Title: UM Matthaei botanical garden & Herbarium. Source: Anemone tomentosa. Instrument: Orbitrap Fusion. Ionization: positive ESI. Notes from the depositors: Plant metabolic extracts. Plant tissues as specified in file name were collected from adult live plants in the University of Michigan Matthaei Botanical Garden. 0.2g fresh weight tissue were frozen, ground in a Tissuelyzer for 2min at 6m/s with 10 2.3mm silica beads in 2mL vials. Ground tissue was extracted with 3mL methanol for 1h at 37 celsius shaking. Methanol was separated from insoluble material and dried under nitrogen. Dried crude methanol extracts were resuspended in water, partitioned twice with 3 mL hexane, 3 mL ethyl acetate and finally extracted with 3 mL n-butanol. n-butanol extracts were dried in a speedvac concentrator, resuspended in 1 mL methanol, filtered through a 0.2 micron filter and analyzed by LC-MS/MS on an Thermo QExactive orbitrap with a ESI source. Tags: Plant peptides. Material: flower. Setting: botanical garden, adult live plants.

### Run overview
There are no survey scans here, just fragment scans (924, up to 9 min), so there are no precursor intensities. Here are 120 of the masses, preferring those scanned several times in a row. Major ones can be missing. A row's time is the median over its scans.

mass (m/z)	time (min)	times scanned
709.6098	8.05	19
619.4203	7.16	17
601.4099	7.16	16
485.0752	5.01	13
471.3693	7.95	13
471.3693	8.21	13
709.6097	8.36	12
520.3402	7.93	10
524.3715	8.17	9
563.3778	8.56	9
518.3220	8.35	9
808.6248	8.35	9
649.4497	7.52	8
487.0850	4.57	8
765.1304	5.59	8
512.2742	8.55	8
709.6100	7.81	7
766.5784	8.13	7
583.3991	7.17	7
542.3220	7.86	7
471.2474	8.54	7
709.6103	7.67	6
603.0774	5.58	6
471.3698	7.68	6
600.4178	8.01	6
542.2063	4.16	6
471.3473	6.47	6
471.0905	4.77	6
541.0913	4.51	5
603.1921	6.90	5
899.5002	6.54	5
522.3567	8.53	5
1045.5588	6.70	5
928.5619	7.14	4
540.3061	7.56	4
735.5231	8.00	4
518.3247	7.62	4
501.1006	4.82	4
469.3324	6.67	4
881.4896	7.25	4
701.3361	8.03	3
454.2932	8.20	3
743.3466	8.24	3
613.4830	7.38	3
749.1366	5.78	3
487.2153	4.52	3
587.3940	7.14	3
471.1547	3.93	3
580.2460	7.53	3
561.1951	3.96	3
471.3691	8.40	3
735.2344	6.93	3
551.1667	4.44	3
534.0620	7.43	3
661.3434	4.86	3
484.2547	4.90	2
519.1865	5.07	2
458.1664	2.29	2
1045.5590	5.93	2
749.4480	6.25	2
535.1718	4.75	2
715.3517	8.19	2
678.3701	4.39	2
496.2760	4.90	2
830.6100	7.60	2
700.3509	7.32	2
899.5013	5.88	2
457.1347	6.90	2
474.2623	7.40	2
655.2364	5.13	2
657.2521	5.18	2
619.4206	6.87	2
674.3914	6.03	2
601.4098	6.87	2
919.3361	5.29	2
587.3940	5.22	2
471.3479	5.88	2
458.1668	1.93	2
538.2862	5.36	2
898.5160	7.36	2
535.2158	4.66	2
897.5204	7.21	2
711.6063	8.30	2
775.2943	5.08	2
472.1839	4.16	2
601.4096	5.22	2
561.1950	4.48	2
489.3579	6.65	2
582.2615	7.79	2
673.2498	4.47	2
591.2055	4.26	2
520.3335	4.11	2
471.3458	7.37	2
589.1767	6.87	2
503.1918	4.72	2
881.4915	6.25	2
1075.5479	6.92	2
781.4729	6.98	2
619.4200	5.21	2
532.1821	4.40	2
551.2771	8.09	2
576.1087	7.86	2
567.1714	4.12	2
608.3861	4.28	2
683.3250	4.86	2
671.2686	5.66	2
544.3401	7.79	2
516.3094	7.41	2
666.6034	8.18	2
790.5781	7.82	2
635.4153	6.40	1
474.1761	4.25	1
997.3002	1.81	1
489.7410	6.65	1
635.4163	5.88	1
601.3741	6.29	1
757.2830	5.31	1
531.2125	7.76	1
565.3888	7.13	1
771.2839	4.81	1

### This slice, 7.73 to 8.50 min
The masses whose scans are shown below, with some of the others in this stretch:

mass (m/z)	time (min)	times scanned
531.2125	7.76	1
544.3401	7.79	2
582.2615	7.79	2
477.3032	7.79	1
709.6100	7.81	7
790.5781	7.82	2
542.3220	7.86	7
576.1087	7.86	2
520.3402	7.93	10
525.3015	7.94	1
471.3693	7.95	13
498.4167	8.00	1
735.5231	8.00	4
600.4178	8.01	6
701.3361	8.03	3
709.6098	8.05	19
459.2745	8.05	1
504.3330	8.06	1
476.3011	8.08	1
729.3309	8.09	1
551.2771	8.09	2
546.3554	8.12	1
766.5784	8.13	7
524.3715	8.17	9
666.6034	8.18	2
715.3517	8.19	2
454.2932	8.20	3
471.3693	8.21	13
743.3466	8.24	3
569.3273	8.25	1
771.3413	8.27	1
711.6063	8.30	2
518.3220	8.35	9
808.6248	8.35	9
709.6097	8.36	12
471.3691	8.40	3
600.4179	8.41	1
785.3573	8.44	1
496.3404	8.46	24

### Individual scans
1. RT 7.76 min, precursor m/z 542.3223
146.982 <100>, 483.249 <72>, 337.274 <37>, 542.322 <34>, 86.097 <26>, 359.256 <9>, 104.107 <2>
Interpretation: Ion C26H50NNaO7P+, likely [M+Na]+ of C26H50NO7P; structure open. Likely class: Glycerophospholipids.
Peak formulas, by exact mass:
86.097 C5H12N+
146.982 C2H5NaO4P+
483.249 C23H41NaO7P+ loss of C3H9N
542.322 C26H50NNaO7P+ (precursor)

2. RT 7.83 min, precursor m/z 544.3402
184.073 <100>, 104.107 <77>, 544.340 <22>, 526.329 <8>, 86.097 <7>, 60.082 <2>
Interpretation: LPC 20:4, C28H50NO7P, [M+H]+; lysophosphatidylcholine by its class-specific fragments. The chain is known only by its carbons and double bonds.
Peak formulas, by exact mass:
86.097 C5H12N+
104.107 C5H14NO+
184.073 C5H15NO4P+
544.340 C28H51NO7P+ (precursor)

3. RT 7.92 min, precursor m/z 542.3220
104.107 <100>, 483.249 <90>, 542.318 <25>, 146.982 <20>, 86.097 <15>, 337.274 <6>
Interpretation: Ion C26H50NNaO7P+, likely [M+Na]+ of C26H50NO7P; structure open. Likely class: Glycerophospholipids.
Peak formulas, by exact mass:
86.097 C5H12N+
104.107 C5H14NO+
146.982 C2H5NaO4P+
483.249 C23H41NaO7P+ loss of C3H9N
542.318 C26H50NNaO7P+ (precursor)

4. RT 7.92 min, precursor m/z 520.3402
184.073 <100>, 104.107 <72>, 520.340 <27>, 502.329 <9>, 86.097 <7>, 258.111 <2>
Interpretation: Appears at about the same time as scan 1, and the two masses fit one molecule, C26H50NO7P, as [M+Na]+ there and [M+H]+ here. lysophosphatidylcholine; LPC 18:2; C26H50NO7P; [M+H]+. Double-bond position and branching are not determined.
Peak formulas, by exact mass:
86.097 C5H12N+
104.107 C5H14NO+
184.073 C5H15NO4P+
520.340 C26H51NO7P+ (precursor)

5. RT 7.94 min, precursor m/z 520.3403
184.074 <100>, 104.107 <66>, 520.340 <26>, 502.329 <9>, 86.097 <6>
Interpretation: Appears at about the same time as scan 1, and together they fit one molecule, C26H50NO7P, as [M+Na]+ there and [M+H]+ here. LPC 18:2, C26H50NO7P, [M+H]+; lysophosphatidylcholine by its class-specific fragments.
Peak formulas, by exact mass:
86.097 C5H12N+
104.107 C5H14NO+
184.074 C5H15NO4P+
520.340 C26H51NO7P+ (precursor)

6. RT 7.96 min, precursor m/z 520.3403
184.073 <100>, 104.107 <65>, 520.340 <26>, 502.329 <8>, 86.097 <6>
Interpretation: Comes out with scan 1, and the two masses fit one molecule, C26H50NO7P, as [M+Na]+ there and [M+H]+ here. Level 3: LPC 18:2 | C26H50NO7P | [M+H]+.
Peak formulas, by exact mass:
86.097 C5H12N+
104.107 C5H14NO+
184.073 C5H15NO4P+
520.340 C26H51NO7P+ (precursor)

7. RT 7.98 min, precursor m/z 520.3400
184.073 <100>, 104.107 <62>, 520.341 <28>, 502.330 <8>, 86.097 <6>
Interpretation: This mass peaks at the same time as that of scan 1, and the two masses fit one molecule, C26H50NO7P, as [M+Na]+ there and [M+H]+ here. LPC 18:2, C26H50NO7P, [M+H]+; lysophosphatidylcholine by its class-specific fragments.
Peak formulas, by exact mass:
86.097 C5H12N+
104.107 C5H14NO+
184.073 C5H15NO4P+
502.330 C26H49NO6P+ loss of H2O
520.341 C26H51NO7P+ (precursor)

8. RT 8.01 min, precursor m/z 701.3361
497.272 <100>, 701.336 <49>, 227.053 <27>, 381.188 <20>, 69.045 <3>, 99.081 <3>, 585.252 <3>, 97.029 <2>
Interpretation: Ion C32H54NaO15+, likely [M+Na]+ of C32H54O15; structure open.

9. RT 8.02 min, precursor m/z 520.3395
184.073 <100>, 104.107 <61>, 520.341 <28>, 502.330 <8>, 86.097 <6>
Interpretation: This mass peaks at the same time as that of scan 1, and together they fit one molecule, C26H50NO7P, as [M+Na]+ there and [M+H]+ here. [M+H]+ of LPC 18:2, C26H50NO7P (rule-based lipid annotation).
Peak formulas, by exact mass:
86.097 C5H12N+
104.107 C5H14NO+
184.073 C5H15NO4P+
502.330 C26H49NO6P+ loss of H2O
520.341 C26H51NO7P+ (precursor)

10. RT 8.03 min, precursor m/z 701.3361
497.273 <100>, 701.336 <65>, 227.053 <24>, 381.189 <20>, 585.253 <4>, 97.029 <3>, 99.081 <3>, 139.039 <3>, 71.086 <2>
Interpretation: Ion C32H54NaO15+, likely [M+Na]+ of C32H54O15; structure open.
Peak formulas, by exact mass:
227.053 C8H12NaO6+
381.189 C18H30NaO7+
497.273 C24H42NaO9+
701.336 C32H54NaO15+ (precursor)
Chance of each structure for C32H54O15 [M+Na]+:
CCC(C)CC(=O)OC1C(CO)OC(OC2(CO)OC(COC(C)=O)C(O)C2O)C(OC(=O)CC(C)CC)C1OC(=O)CC(C)CC 0.15
CCCCCC(=O)OC1C(CO)OC(OC2(CO)OC(COC(C)=O)C(O)C2O)C(OC(=O)CCCCC)C1OC(=O)CCCCC (in silico) 0.04
CCC(C)CC(=O)OC1C(CO)OC(OC2(CO)OC(CO)C(OC(C)=O)C2O)C(OC(=O)CC(C)CC)C1OC(=O)CC(C)CC (in silico) 0.03
none of these 0.78

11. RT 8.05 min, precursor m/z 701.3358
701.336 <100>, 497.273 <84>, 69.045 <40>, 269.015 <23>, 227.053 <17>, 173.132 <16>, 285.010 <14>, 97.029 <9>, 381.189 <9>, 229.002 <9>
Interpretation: Ion C32H54NaO15+, likely [M+Na]+ of C32H54O15; structure open. Likely class: Saccharolipids.
Peak formulas, by exact mass:
97.029 C5H5O2+
173.132 C13H17+
227.053 C8H12NaO6+
269.015 C7H9O11+
285.010 C7H9O12+
381.189 C18H30NaO7+
497.273 C24H42NaO9+
701.336 C32H54NaO15+ (precursor)
Chance of each structure for C32H54O15 [M+Na]+:
CCC(C)CC(=O)OC1C(CO)OC(OC2(CO)OC(COC(C)=O)C(O)C2O)C(OC(=O)CC(C)CC)C1OC(=O)CC(C)CC 0.16
CCCCCC(=O)OC1C(CO)OC(OC2(CO)OC(COC(C)=O)C(O)C2O)C(OC(=O)CCCCC)C1OC(=O)CCCCC (in silico) 0.08
CC(=O)OCC1OC(CO)(OC2OC(CO)C(OC(=O)CCC(C)C)C(OC(=O)CCC(C)C)C2OC(=O)CCC(C)C)C(O)C1O (in silico) 0.04
CCCCCC(=O)OC1C(CO)OC(OC2(CO)OC(CO)C(OC(C)=O)C2O)C(OC(=O)CCCCC)C1OC(=O)CCCCC 0.04
none of these 0.68

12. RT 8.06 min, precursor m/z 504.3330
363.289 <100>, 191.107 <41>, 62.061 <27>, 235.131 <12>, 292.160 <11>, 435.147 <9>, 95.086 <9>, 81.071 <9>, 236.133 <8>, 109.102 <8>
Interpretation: Ion formula probably C29H46NO6+.

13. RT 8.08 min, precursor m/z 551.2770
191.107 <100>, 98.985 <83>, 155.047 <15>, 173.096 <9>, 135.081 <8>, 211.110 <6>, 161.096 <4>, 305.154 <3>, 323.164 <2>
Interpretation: The ion is C29H44O8P+.
Peak formulas, by exact mass:
98.985 H4O4P+
135.081 C9H11O+
155.047 C4H12O4P+
161.096 C11H13O+
173.096 C12H13O+
191.107 C12H15O2+
211.110 C8H20O4P+

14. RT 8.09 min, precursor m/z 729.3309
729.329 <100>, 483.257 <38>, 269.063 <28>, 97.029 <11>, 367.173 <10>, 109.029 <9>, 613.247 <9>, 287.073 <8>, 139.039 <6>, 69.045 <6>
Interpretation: Ion C33H54NaO16+, likely [M+Na]+ of C33H54O16; structure open. Likely class: Saccharolipids.
Peak formulas, by exact mass:
97.029 C5H5O2+
109.029 C6H5O2+
139.039 C7H7O3+
483.257 C23H40NaO9+
613.247 C27H42NaO14+ loss of C6H12O2
729.329 C33H54NaO16+ (precursor)
Chance of each structure for C33H54O16 [M+Na]+:
CCC(C)CC(=O)OC1C(CO)OC(OC2(CO)OC(COC(C)=O)C(O)C2OC(C)=O)C(OC(=O)C(C)CC)C1OC(=O)CC(C)CC 0.44
CCC(C)CC(=O)OC1C(CO)OC(OC2(COC(C)=O)OC(COC(C)=O)C(O)C2O)C(OC(=O)C(C)CC)C1OC(=O)CC(C)CC (in silico) 0.05
none of these 0.51

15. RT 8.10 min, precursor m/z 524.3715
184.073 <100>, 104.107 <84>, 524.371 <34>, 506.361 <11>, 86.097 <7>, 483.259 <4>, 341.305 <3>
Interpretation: [M+H]+ of LPC 18:0, C26H54NO7P (rule-based lipid annotation). Branching and the place of the chain on the backbone are not determined.
Peak formulas, by exact mass:
86.097 C5H12N+
104.107 C5H14NO+
184.073 C5H15NO4P+
524.371 C26H55NO7P+ (precursor)

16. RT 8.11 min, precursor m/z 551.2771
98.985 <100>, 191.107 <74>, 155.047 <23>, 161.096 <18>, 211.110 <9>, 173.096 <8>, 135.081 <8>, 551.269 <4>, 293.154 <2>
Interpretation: The ion is C29H44O8P+.
Peak formulas, by exact mass:
98.985 H4O4P+
135.081 C9H11O+
155.047 C4H12O4P+
161.096 C11H13O+
173.096 C12H13O+
191.107 C12H15O2+
211.110 C8H20O4P+

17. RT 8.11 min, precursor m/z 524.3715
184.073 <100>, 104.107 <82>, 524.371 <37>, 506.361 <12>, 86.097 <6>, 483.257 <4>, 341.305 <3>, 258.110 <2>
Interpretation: Level 3: LPC 18:0 | C26H54NO7P | [M+H]+.
Peak formulas, by exact mass:
86.097 C5H12N+
104.107 C5H14NO+
184.073 C5H15NO4P+
524.371 C26H55NO7P+ (precursor)

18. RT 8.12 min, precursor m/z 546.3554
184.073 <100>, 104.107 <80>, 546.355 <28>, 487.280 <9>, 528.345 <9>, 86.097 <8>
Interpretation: Elutes with scan 15, and together they fit one molecule, C26H54NO7P, as [M+H]+ there and [M+Na]+ here. The ion is then C26H54NNaO7P+.
Peak formulas, by exact mass:
86.097 C5H12N+
104.107 C5H14NO+
528.345 C26H52NNaO6P+ loss of H2O
546.355 C26H54NNaO7P+ (precursor)

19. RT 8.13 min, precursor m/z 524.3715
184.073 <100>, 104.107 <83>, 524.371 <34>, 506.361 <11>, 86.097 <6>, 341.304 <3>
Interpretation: [M+H]+ of LPC 18:0, C26H54NO7P (rule-based lipid annotation).
Peak formulas, by exact mass:
86.097 C5H12N+
104.107 C5H14NO+
184.073 C5H15NO4P+
506.361 C26H53NO6P+ loss of H2O
524.371 C26H55NO7P+ (precursor)

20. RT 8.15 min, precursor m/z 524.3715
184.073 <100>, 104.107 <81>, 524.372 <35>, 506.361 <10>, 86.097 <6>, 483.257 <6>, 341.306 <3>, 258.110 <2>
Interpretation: lysophosphatidylcholine; LPC 18:0; C26H54NO7P; [M+H]+. Branching and the place of the chain on the backbone are not determined.
Peak formulas, by exact mass:
86.097 C5H12N+
104.107 C5H14NO+
184.073 C5H15NO4P+
506.361 C26H53NO6P+ loss of H2O
524.372 C26H55NO7P+ (precursor)

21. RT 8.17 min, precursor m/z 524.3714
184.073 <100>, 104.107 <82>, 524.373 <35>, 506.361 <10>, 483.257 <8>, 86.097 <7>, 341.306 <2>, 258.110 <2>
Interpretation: lysophosphatidylcholine; LPC 18:0; C26H54NO7P; [M+H]+.
Peak formulas, by exact mass:
86.097 C5H12N+
104.107 C5H14NO+
184.073 C5H15NO4P+
506.361 C26H53NO6P+ loss of H2O
524.373 C26H55NO7P+ (precursor)

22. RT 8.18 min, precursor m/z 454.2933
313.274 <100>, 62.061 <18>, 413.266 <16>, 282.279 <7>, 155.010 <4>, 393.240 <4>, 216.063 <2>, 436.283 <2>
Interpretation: LPE 16:0, C21H44NO7P, [M+H]+; lysophosphatidylethanolamine by its class-specific fragments. Branching and the place of the chain on the backbone are not determined.
Peak formulas, by exact mass:
62.061 C2H8NO+
155.010 C3H8O5P+
282.279 C18H36NO+ loss of C3H9O6P

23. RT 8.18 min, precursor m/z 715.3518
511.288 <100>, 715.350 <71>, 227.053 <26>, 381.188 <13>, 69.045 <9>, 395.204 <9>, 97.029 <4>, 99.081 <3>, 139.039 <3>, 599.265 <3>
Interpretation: Ion C33H56NaO15+, likely [M+Na]+ of C33H56O15; structure open. Likely class: Saccharolipids.
Peak formulas, by exact mass:
227.053 C8H12NaO6+
511.288 C25H44NaO9+
715.350 C33H56NaO15+ (precursor)

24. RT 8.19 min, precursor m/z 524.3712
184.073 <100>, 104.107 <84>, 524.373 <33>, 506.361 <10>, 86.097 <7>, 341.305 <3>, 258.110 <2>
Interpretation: LPC 18:0, C26H54NO7P, [M+H]+; lysophosphatidylcholine by its class-specific fragments.
Peak formulas, by exact mass:
86.097 C5H12N+
104.107 C5H14NO+
184.073 C5H15NO4P+
524.373 C26H55NO7P+ (precursor)

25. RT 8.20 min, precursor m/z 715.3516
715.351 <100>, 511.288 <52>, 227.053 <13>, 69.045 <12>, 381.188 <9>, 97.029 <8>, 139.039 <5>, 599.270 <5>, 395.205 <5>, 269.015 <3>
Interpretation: Ion C33H56NaO15+, likely [M+Na]+ of C33H56O15; structure open. Likely class: Saccharolipids.
Peak formulas, by exact mass:
97.029 C5H5O2+
139.039 C7H7O3+
227.053 C8H12NaO6+
269.015 C7H9O11+
395.205 C19H32NaO7+
511.288 C25H44NaO9+
599.270 C27H44NaO13+ loss of C6H12O2
715.351 C33H56NaO15+ (precursor)

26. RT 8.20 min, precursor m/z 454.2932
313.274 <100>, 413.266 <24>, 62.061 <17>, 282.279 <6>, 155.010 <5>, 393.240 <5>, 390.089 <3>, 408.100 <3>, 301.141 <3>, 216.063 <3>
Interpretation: [M+H]+ of LPE 16:0, C21H44NO7P (rule-based lipid annotation).
Peak formulas, by exact mass:
62.061 C2H8NO+
155.010 C3H8O5P+
282.279 C18H36NO+ loss of C3H9O6P

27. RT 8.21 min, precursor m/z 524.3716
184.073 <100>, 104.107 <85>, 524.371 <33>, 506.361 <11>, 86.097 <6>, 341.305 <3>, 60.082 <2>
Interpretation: [M+H]+ of LPC 18:0, C26H54NO7P (rule-based lipid annotation).
Peak formulas, by exact mass:
86.097 C5H12N+
104.107 C5H14NO+
184.073 C5H15NO4P+
506.361 C26H53NO6P+ loss of H2O
524.371 C26H55NO7P+ (precursor)

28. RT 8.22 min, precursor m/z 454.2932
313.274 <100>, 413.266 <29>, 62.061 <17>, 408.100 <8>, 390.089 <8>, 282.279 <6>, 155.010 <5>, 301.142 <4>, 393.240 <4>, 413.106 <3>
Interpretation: Level 3: LPE 16:0 | C21H44NO7P | [M+H]+. The spectrum gives chain length, not branching or attachment site.
Peak formulas, by exact mass:
62.061 C2H8NO+
155.010 C3H8O5P+
301.142 C11H26O7P+ loss of C10H19N

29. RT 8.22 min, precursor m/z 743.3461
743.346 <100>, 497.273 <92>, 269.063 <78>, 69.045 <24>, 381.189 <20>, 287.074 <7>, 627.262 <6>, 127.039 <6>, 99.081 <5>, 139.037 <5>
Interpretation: Ion C34H56NaO16+, likely [M+Na]+ of C34H56O16; structure open. Likely class: Saccharolipids.
Peak formulas, by exact mass:
99.081 C6H11O+
127.039 C6H7O3+
139.037 C5H8NaO3+
269.063 C10H14NaO7+
287.074 C10H16NaO8+
381.189 C18H30NaO7+
497.273 C24H42NaO9+
743.346 C34H56NaO16+ (precursor)

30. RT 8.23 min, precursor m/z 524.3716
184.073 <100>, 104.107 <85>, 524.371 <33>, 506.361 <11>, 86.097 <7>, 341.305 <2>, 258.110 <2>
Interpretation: [M+H]+ of LPC 18:0, C26H54NO7P (rule-based lipid annotation). The spectrum gives chain length, not branching or attachment site.
Peak formulas, by exact mass:
86.097 C5H12N+
104.107 C5H14NO+
184.073 C5H15NO4P+
506.361 C26H53NO6P+ loss of H2O
524.371 C26H55NO7P+ (precursor)

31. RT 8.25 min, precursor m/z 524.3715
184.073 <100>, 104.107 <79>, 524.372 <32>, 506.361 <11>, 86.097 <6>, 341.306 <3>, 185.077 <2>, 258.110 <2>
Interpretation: Lipid: LPC 18:0 (C26H54NO7P, [M+H]+). Branching and the place of the chain on the backbone are not determined.
Peak formulas, by exact mass:
86.097 C5H12N+
104.107 C5H14NO+
184.073 C5H15NO4P+
524.372 C26H55NO7P+ (precursor)

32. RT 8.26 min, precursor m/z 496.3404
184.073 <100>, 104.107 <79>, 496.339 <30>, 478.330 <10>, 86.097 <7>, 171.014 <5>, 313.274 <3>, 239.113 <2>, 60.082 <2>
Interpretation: Fragments are those of a lysophosphatidylcholine. Mass fits LPC 16:0, C24H50NO7P, as [M+H]+.
Peak formulas, by exact mass:
86.097 C5H12N+
104.107 C5H14NO+
184.073 C5H15NO4P+
478.330 C24H49NO6P+ loss of H2O
496.339 C24H51NO7P+ (precursor)

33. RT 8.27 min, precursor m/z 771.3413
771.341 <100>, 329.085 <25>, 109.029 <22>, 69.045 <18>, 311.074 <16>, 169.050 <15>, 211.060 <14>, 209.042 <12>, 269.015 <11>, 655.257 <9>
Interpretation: Ion formula probably C35H56NaO17+.
Peak formulas, by exact mass:
109.029 C6H5O2+
169.050 C8H9O4+
209.042 C8H10NaO5+
211.060 C10H11O5+
269.015 C7H9O11+
311.074 C12H16NaO8+
329.085 C12H18NaO9+
771.341 C35H56NaO17+ (precursor)
Chance of each structure for C35H56O17 [M+Na]+:
CCC(C)CC(=O)OC1C(CO)OC(OC2(COC(C)=O)OC(COC(C)=O)C(O)C2OC(C)=O)C(OC(=O)C(C)CC)C1OC(=O)CC(C)CC 0.21
none of these 0.79

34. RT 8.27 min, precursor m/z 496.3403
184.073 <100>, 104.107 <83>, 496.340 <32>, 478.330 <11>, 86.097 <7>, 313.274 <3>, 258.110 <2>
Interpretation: Fragments are those of a lysophosphatidylcholine. Mass fits LPC 16:0, C24H50NO7P, as [M+H]+.
Peak formulas, by exact mass:
86.097 C5H12N+
104.107 C5H14NO+
184.073 C5H15NO4P+
478.330 C24H49NO6P+ loss of H2O
496.340 C24H51NO7P+ (precursor)

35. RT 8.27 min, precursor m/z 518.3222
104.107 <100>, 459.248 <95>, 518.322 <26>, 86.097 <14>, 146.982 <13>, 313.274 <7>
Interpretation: [M+Na]+ of LPC 16:0, C24H50NO7P; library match, given at the level the spectrum supports. Branching and the place of the chain on the backbone are not determined. Class: lysophosphatidylcholine.
Peak formulas, by exact mass:
86.097 C5H12N+
104.107 C5H14NO+
146.982 C2H5NaO4P+
518.322 C24H50NNaO7P+ (precursor)

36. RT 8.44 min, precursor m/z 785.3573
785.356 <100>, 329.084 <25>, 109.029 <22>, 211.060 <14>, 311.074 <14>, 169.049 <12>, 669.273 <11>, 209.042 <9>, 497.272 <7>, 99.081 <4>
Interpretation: Ion C36H58NaO17+, likely [M+Na]+ of C36H58O17; structure open. This scan alone may not settle the call.
Peak formulas, by exact mass:
99.081 C6H11O+
109.029 C6H5O2+
169.049 C8H9O4+
209.042 C8H10NaO5+
211.060 C10H11O5+
669.273 C30H46NaO15+ loss of C6H12O2
785.356 C36H58NaO17+ (precursor)

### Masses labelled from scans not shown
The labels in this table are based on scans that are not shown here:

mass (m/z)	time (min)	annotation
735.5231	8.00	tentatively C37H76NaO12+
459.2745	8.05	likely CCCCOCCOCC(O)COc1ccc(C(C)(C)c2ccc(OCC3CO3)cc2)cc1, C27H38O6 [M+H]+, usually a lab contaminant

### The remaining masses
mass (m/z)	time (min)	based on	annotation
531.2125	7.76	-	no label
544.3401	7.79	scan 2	LPC 20:4, C28H50NO7P [M+H]+
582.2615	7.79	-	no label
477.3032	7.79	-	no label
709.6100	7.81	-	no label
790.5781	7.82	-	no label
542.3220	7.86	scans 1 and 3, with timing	probably [M+Na]+ of the molecule that gives 520.3402 (LPC 18:2)
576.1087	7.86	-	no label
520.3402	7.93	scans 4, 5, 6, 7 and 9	LPC 18:2, C26H50NO7P [M+H]+
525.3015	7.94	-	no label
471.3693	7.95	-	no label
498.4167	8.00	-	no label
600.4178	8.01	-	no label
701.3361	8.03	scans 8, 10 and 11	probably C32H54O15 [M+Na]+
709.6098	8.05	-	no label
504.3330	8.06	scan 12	tentatively C29H46NO6+
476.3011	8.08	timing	probably [M+NH4]+ of the molecule that gives 459.2745 (C27H38O6), usually a lab contaminant
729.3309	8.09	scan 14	probably C33H54O16 [M+Na]+
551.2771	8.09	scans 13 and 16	C29H44O8P+
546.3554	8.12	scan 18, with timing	probably [M+Na]+ of the molecule that gives 524.3715 (LPC 18:0)
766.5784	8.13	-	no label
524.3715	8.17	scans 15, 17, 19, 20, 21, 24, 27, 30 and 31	LPC 18:0, C26H54NO7P [M+H]+
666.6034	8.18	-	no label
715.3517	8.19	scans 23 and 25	probably C33H56O15 [M+Na]+
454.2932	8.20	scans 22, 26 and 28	LPE 16:0, C21H44NO7P [M+H]+
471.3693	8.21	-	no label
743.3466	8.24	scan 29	probably C34H56O16 [M+Na]+
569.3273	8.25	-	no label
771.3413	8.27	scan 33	tentatively C35H56NaO17+
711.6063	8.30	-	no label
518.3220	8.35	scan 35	putatively LPC 16:0, C24H50NO7P [M+Na]+
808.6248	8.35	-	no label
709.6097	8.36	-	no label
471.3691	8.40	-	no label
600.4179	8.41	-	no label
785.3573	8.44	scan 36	probably C36H58O17 [M+Na]+
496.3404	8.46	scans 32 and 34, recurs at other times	LPC 16:0, C24H50NO7P [M+H]+ (perhaps background, or a peak's tail)

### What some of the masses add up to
- At 7.93 min, 2 masses probably come from one molecule, LPC 18:2 (C26H50NO7P): 520.3402 [M+H]+ and 542.3220 [M+Na]+.
- At 8.05 min, 2 masses probably come from one molecule, likely CCCCOCCOCC(O)COc1ccc(C(C)(C)c2ccc(OCC3CO3)cc2)cc1 (C27H38O6), usually a lab contaminant: 459.2745 [M+H]+ and 476.3011 [M+NH4]+.
- At 8.17 min, 2 masses probably come from one molecule, LPC 18:0 (C26H54NO7P): 524.3715 [M+H]+ and 546.3554 [M+Na]+.